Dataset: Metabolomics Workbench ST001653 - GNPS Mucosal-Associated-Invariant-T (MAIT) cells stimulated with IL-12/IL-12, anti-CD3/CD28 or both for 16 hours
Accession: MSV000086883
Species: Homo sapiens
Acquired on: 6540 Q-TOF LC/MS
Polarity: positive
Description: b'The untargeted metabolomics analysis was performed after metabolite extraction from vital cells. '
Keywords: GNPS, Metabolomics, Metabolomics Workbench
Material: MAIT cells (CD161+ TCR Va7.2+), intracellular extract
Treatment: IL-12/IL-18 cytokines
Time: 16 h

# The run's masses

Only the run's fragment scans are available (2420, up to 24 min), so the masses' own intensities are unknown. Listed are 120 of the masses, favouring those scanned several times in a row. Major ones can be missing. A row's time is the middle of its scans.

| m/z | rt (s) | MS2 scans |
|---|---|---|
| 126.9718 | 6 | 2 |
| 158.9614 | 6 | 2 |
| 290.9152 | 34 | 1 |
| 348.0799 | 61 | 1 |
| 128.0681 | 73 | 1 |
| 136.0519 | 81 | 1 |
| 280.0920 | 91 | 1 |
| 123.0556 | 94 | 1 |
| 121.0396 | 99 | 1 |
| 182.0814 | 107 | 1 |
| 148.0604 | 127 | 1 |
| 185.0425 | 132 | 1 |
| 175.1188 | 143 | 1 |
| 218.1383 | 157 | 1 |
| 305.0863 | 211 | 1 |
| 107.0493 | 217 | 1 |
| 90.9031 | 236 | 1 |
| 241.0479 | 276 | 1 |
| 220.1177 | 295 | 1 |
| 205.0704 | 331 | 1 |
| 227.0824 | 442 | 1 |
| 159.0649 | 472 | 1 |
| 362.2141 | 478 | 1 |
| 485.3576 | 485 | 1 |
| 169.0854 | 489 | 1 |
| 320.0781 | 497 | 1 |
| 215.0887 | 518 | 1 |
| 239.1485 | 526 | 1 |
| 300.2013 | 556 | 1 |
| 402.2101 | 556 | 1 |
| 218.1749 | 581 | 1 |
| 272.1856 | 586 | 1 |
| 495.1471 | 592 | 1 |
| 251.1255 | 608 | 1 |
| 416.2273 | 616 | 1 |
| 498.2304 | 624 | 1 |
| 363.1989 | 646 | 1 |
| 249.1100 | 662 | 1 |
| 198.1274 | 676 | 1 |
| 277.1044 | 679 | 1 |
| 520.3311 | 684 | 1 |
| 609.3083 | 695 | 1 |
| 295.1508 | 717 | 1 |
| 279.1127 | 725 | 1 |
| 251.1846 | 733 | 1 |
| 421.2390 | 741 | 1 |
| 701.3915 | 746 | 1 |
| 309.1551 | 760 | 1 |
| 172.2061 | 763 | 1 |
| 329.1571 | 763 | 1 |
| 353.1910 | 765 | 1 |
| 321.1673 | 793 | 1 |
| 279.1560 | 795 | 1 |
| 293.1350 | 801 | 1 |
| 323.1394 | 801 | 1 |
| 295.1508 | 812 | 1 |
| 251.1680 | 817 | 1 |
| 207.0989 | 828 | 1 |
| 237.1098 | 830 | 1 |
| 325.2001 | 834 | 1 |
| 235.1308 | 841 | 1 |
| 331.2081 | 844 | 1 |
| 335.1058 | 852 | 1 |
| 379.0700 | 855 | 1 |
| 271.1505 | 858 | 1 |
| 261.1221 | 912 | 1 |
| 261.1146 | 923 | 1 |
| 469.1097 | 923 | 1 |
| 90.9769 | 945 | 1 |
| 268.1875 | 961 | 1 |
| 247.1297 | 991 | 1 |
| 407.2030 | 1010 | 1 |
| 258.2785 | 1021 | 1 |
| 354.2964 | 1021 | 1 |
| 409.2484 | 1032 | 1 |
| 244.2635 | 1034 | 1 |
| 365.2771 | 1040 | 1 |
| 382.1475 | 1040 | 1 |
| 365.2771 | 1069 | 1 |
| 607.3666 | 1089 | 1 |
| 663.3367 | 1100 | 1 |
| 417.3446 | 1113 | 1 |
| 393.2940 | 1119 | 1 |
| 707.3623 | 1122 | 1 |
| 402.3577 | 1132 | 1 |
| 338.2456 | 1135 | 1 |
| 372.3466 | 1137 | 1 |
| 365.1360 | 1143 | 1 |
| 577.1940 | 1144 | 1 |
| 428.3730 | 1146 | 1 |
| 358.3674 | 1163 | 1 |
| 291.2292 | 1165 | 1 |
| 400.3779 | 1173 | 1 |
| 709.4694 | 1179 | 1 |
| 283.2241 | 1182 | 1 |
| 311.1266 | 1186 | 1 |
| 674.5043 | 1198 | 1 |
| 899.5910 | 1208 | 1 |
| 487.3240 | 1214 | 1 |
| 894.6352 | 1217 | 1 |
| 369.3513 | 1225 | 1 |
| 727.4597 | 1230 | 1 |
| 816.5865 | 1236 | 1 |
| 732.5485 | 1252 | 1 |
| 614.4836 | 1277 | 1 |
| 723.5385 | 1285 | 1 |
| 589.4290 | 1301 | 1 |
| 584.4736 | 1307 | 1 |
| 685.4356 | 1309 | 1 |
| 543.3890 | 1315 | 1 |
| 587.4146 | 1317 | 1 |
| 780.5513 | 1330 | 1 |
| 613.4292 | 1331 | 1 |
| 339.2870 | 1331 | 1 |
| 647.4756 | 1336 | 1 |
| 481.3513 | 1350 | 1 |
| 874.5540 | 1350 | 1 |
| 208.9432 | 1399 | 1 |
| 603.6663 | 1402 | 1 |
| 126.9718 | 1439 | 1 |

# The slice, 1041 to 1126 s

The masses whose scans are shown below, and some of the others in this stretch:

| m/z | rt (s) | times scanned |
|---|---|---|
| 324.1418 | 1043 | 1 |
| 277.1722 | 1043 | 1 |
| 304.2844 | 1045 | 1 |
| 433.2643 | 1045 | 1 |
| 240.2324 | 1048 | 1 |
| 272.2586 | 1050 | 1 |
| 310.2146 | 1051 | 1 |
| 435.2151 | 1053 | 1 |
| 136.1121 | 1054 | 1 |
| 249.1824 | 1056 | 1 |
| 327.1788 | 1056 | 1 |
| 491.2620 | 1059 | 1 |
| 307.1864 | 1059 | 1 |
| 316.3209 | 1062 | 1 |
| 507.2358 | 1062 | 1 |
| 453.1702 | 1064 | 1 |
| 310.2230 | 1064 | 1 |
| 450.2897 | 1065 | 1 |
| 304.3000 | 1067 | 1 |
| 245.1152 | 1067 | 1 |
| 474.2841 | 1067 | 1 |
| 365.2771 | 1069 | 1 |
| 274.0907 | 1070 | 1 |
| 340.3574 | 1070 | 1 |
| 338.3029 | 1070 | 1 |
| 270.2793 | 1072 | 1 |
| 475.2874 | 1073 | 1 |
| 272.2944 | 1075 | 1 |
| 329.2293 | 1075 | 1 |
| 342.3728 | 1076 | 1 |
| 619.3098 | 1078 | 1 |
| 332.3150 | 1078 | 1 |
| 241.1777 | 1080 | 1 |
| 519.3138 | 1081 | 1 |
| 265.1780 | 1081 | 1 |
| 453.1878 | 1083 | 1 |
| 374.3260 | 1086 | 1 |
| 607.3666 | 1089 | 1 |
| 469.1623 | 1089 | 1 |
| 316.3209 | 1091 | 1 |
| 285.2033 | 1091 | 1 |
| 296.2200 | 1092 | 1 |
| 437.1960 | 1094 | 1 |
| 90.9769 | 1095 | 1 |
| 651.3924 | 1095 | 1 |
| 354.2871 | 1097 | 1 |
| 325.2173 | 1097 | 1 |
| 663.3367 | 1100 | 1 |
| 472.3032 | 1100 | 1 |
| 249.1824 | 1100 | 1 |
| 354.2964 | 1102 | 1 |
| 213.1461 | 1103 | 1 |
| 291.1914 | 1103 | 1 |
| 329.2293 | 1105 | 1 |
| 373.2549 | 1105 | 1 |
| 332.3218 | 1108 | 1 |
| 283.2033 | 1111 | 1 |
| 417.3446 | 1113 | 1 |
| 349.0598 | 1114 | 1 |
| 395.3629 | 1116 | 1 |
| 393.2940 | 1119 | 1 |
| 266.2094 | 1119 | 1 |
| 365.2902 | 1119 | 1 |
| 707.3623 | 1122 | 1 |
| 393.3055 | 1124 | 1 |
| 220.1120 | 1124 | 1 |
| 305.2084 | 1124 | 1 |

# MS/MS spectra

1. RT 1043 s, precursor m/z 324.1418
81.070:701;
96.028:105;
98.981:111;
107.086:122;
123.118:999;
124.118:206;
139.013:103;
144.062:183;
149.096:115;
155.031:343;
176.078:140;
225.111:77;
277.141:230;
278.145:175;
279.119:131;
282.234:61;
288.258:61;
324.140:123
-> Best ion formula, uncertain: C14H23NNaO6+. The call may need more than this one scan.
Assigned peaks: 81.070 C6H9+; 107.086 C8H11+; 123.118 C9H15+; 149.096 C10H13O+; 155.031 C5H8NaO4+; 225.111 C10H18NaO4+ loss of C4H5NO2; 279.119 C13H20NaO5+ loss of CH3NO; 324.140 C14H23NNaO6+ precursor

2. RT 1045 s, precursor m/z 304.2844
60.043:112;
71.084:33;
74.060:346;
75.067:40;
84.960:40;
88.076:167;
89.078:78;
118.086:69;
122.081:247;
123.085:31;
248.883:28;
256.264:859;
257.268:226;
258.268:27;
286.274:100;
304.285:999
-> Tentatively N,N-bis(2-hydroxyethyl)tridecan-1-amine oxide, CCCCCCCCCCCCC[N+]([O-])(CCO)CCO or a related isomer (C17H37NO3, [M+H]+). Class: Organonitrogen compounds.
Assigned peaks: 60.043 C2H6NO+; 74.060 C3H8NO+; 88.076 C4H10NO+; 118.086 C5H12NO2+; 122.081 C4H12NO3+; 256.264 C16H34NO+ loss of CH4O2; 286.274 C17H36NO2+ loss of H2O; 304.285 C17H38NO3+ precursor

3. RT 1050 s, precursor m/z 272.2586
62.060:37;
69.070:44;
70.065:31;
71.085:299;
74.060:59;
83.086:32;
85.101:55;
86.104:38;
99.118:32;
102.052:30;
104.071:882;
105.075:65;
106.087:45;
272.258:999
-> The ion is C16H34NO2+.
Assigned peaks: 62.060 C2H8NO+; 69.070 C5H9+; 71.085 C5H11+; 74.060 C3H8NO+; 85.101 C6H13+; 104.071 C4H10NO2+; 106.087 C4H12NO2+; 272.258 C16H34NO2+ precursor

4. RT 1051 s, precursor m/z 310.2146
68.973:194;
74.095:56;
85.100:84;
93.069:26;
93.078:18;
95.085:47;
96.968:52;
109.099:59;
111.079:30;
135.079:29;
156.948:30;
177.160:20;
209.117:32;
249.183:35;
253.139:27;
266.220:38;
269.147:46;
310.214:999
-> The ion is C16H33KNO2+. This ion alone may not settle the call.
Assigned peaks: 68.973 CH2KO+; 74.095 C4H12N+; 85.100 C6H13+; 93.069 C7H9+; 95.085 C7H11+; 96.968 C2H2KO2+; 310.214 C16H33KNO2+ precursor

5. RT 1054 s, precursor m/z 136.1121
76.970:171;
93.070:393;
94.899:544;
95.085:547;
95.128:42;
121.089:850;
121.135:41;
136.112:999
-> The ion is C9H14N+.
Assigned peaks: 93.070 C7H9+ loss of C2H5N; 95.085 C7H11+ loss of C2H3N; 121.089 C8H11N+•; 136.112 C9H14N+ precursor

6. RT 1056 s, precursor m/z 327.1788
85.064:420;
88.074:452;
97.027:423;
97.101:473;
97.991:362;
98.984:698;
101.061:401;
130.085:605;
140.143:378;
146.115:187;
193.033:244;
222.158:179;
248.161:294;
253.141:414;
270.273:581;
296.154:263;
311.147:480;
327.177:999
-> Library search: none. No confident formula.

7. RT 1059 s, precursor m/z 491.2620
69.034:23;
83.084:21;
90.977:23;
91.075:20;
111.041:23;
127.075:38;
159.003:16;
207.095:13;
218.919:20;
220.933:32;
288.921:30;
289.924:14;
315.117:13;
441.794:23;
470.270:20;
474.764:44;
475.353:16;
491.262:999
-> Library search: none. No confident formula.

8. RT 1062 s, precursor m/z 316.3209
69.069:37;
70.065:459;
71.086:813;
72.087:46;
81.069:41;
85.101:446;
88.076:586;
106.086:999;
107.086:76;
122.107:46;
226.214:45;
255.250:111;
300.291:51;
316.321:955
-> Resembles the [M+H]+ spectrum of 2,2'-(Tetradecylimino)diethanol (CCCCCCCCCCCCCCN(CCO)CCO, m/z 302.3054); the precursor differs by +CH2. So [M+H]+ of C19H41NO2. Probably one more CH2 (methylated form or homolog); the site is not known. The scaffold is a hypothesis.
Assigned peaks: 69.069 C5H9+; 70.065 C4H8N+; 71.086 C5H11+; 85.101 C6H13+; 88.076 C4H10NO+; 106.086 C4H12NO2+; 316.321 C19H42NO2+ precursor

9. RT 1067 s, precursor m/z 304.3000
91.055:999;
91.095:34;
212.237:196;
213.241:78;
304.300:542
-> [M]+ of C21H38N: Benzododecinium, CCCCCCCCCCCC[N+](C)(C)Cc1ccccc1, or an isomer much like it. Class: Benzene and substituted derivatives.
Assigned peaks: 91.055 C7H7+; 212.237 C14H30N+ loss of C7H8; 304.300 C21H38N+ precursor

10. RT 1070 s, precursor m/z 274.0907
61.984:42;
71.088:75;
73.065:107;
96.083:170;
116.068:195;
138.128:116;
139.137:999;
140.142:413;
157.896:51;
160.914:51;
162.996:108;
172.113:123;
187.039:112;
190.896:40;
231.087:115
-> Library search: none. No confident formula.

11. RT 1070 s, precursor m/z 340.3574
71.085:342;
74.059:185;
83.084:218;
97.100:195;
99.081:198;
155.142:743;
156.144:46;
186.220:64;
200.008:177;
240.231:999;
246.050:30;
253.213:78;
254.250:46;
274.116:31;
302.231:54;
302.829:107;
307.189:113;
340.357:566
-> Best ion formula, uncertain: C22H46NO+.
Assigned peaks: 71.085 C5H11+; 74.059 C3H8NO+; 99.081 C6H11O+; 155.142 C10H19O+; 240.231 C15H30NO+; 340.357 C22H46NO+ precursor

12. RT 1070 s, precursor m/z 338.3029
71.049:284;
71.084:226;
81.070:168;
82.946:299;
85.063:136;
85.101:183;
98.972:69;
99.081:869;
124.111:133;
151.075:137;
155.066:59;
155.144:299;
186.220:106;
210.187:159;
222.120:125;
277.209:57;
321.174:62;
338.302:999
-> The ion is C19H41NNaO2+. This ion alone may not settle the call.
Assigned peaks: 71.049 C4H7O+; 81.070 C6H9+; 85.101 C6H13+; 99.081 C6H11O+; 155.144 C10H19O+; 338.302 C19H41NNaO2+ precursor

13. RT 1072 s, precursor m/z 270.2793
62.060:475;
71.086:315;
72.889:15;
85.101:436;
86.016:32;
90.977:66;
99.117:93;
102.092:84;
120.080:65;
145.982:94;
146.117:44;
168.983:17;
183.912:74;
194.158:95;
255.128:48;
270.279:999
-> The ion is C17H36NO+.
Ranked candidates for C17H35NO [M+H]+: Capsi-amide, CC(=O)NCCCCCCCCCCCCC(C)C 38%; N-dodecylpentanamide, CCCCCCCCCCCCNC(=O)CCCC 7%; none of these 55%
Assigned peaks: 62.060 C2H8NO+; 71.086 C5H11+; 85.101 C6H13+; 99.117 C7H15+; 102.092 C5H12NO+; 270.279 C17H36NO+ precursor

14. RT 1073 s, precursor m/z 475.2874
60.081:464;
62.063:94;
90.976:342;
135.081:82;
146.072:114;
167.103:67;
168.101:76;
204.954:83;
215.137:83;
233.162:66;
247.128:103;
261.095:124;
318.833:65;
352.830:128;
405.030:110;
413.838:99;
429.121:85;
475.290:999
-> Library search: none. No confident formula.

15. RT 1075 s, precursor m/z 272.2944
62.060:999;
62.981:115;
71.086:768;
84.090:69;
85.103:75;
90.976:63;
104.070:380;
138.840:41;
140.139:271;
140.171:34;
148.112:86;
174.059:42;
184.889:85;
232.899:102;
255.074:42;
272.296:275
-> Best ion formula, uncertain: C17H38NO+. This scan alone may not settle the call.
Assigned peaks: 62.060 C2H8NO+; 71.086 C5H11+; 272.296 C17H38NO+ precursor

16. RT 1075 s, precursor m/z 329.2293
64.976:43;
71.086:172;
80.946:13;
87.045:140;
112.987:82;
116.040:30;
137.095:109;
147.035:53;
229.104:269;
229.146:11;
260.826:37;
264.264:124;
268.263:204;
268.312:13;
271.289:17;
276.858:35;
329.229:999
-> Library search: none. No confident formula.

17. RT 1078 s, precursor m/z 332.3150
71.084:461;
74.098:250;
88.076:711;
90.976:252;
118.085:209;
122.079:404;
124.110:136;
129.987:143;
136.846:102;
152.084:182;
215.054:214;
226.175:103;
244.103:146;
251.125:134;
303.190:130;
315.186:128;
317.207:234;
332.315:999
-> Best ion formula, uncertain: C19H42NO3+. This scan alone may not settle the call.

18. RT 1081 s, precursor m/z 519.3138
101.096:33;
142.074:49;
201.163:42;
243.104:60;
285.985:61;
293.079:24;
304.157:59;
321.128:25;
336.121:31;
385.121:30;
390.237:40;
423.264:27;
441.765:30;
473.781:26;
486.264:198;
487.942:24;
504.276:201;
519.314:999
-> Best ion formula, uncertain: C24H48NaO10+. This ion alone may not settle the call.

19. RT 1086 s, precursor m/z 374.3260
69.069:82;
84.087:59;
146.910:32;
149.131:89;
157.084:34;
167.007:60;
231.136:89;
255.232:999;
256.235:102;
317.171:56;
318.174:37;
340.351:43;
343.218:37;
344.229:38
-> Best ion formula, uncertain: C21H44NO4+. This scan alone may not settle the call.
Assigned peaks: 69.069 C5H9+; 255.232 C16H31O2+

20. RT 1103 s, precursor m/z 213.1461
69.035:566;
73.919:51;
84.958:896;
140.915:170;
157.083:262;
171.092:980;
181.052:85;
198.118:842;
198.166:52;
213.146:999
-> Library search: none. No confident formula. Losses from the precursor: C4H8 to 157.083.

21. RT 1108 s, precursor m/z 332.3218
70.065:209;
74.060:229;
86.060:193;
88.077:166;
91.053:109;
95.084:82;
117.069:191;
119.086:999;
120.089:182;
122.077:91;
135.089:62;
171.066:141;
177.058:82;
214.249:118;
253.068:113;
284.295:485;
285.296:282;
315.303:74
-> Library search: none. No confident formula.

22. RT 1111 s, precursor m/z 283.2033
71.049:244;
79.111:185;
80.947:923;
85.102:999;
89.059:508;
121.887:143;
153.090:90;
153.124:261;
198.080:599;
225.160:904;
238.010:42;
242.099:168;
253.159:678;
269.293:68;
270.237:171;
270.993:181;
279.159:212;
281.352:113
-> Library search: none. No confident formula.

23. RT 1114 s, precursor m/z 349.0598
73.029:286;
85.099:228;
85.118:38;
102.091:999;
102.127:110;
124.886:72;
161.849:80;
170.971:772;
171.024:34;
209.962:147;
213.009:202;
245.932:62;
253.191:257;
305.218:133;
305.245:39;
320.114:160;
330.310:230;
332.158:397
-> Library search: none. No confident formula.

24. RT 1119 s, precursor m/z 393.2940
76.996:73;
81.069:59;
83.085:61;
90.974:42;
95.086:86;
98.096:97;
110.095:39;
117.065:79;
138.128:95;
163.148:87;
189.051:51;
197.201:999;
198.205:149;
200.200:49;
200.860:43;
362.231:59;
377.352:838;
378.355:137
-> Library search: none. No confident formula.

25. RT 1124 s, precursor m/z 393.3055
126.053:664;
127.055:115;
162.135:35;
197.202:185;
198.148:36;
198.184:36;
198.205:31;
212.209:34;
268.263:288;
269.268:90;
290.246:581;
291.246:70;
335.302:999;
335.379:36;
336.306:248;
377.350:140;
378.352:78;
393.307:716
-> Likely Myristamidopropyl betaine, CCCCCCCCCCCCCC(=O)NCCC[N+](C)(C)CC(=O)[O-] or a close isomer (C21H42N2O3, [M+Na]+). Class: Carboxylic acids and derivatives.
Assigned peaks: 126.053 C4H9NNaO2+; 197.202 C12H25N2+; 268.263 C17H34NO+; 290.246 C17H33NNaO+; 335.302 C19H40N2NaO+ loss of C2H2O2; 393.307 C21H42N2NaO3+ precursor

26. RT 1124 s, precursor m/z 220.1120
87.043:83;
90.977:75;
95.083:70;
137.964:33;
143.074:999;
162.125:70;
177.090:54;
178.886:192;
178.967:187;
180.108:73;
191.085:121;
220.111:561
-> C16H14N+; most likely C16H13N as [M+H]+. No structure assigned.
Ranked candidates for C16H13N [M+H]+: N-Phenyl-1-naphthylamine, c1ccc(Nc2cccc3ccccc23)cc1 44%; N-Phenyl-2-naphthylamine, c1ccc(Nc2ccc3ccccc3c2)cc1 15%; 5-phenyl-1H-3-benzazepine, C1=NC=C(c2ccccc2)c2ccccc2C1 3%; none of these 38%
Assigned peaks: 143.074 C10H9N+•; 191.085 C15H11+ loss of CH3N; 220.111 C16H14N+ precursor

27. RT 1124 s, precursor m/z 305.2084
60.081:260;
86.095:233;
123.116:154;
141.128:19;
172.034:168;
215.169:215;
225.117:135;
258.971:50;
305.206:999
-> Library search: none. No confident formula.

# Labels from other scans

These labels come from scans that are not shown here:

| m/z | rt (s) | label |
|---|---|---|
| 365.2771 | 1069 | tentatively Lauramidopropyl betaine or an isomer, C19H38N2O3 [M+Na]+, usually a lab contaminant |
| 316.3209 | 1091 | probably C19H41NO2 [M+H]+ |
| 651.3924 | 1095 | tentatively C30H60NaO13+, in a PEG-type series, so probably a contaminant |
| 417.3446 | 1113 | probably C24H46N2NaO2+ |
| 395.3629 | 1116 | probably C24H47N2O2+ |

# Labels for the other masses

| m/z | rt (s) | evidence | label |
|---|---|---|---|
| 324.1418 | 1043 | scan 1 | tentatively C14H23NNaO6+ |
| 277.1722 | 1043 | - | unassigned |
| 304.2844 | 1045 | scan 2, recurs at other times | tentatively N,N-bis(2-hydroxyethyl)tridecan-1-amine oxide or an isomer, C17H37NO3 [M+H]+, usually a lab contaminant (perhaps background, or a peak's tail) |
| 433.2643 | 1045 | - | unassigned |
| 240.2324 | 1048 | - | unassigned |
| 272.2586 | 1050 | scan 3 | C16H34NO2+ |
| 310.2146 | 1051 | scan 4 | probably C16H33KNO2+ |
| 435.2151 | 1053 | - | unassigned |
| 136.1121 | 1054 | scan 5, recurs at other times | C9H14N+ (perhaps background, or a peak's tail) |
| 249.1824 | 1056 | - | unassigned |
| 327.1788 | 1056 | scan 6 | unassigned |
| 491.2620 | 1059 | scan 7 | unassigned |
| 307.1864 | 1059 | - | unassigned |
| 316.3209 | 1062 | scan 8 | probably C19H41NO2 [M+H]+ |
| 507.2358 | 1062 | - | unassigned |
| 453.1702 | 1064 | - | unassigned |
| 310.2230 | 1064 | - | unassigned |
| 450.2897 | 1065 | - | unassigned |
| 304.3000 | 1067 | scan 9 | Benzododecinium or an isomer, C21H38N [M]+, usually a lab contaminant |
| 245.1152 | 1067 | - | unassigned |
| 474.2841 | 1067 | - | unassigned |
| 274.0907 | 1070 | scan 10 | unassigned |
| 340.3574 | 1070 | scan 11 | tentatively C22H46NO+ |
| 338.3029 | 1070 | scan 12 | probably C19H41NNaO2+ |
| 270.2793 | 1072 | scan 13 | C17H36NO+ |
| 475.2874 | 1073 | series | probably an ethoxylated polymer, in a series 44.026 Da apart in neutral mass |
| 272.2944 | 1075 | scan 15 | tentatively C17H38NO+ |
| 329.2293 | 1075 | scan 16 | unassigned |
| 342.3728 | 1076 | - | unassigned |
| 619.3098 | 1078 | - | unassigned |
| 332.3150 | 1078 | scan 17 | tentatively C19H42NO3+ |
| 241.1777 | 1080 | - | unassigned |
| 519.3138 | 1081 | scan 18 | tentatively C24H48NaO10+, in a PEG-type series, so probably a contaminant |
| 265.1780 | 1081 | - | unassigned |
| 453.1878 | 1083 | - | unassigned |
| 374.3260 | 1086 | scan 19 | tentatively C21H44NO4+ |
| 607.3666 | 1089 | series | probably an ethoxylated polymer, in a series 44.026 Da apart in neutral mass |
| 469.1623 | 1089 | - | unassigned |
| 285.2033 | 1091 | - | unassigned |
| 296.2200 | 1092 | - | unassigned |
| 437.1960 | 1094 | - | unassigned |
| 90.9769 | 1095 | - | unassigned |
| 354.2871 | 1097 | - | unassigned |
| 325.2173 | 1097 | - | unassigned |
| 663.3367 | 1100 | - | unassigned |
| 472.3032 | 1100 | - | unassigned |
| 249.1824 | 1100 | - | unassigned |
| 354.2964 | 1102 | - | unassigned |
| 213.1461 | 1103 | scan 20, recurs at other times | unassigned (perhaps background, or a peak's tail) |
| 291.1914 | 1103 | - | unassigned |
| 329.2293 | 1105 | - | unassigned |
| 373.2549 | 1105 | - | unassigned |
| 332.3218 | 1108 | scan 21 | unassigned |
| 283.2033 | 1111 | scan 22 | unassigned |
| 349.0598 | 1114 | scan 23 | unassigned |
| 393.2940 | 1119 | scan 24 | unassigned |
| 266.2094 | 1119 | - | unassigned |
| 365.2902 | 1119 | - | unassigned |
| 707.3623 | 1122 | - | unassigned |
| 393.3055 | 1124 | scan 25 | likely Myristamidopropyl betaine or an isomer, C21H42N2O3 [M+Na]+, usually a lab contaminant |
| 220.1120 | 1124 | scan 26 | probably C16H13N [M+H]+ |
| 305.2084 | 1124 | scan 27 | unassigned |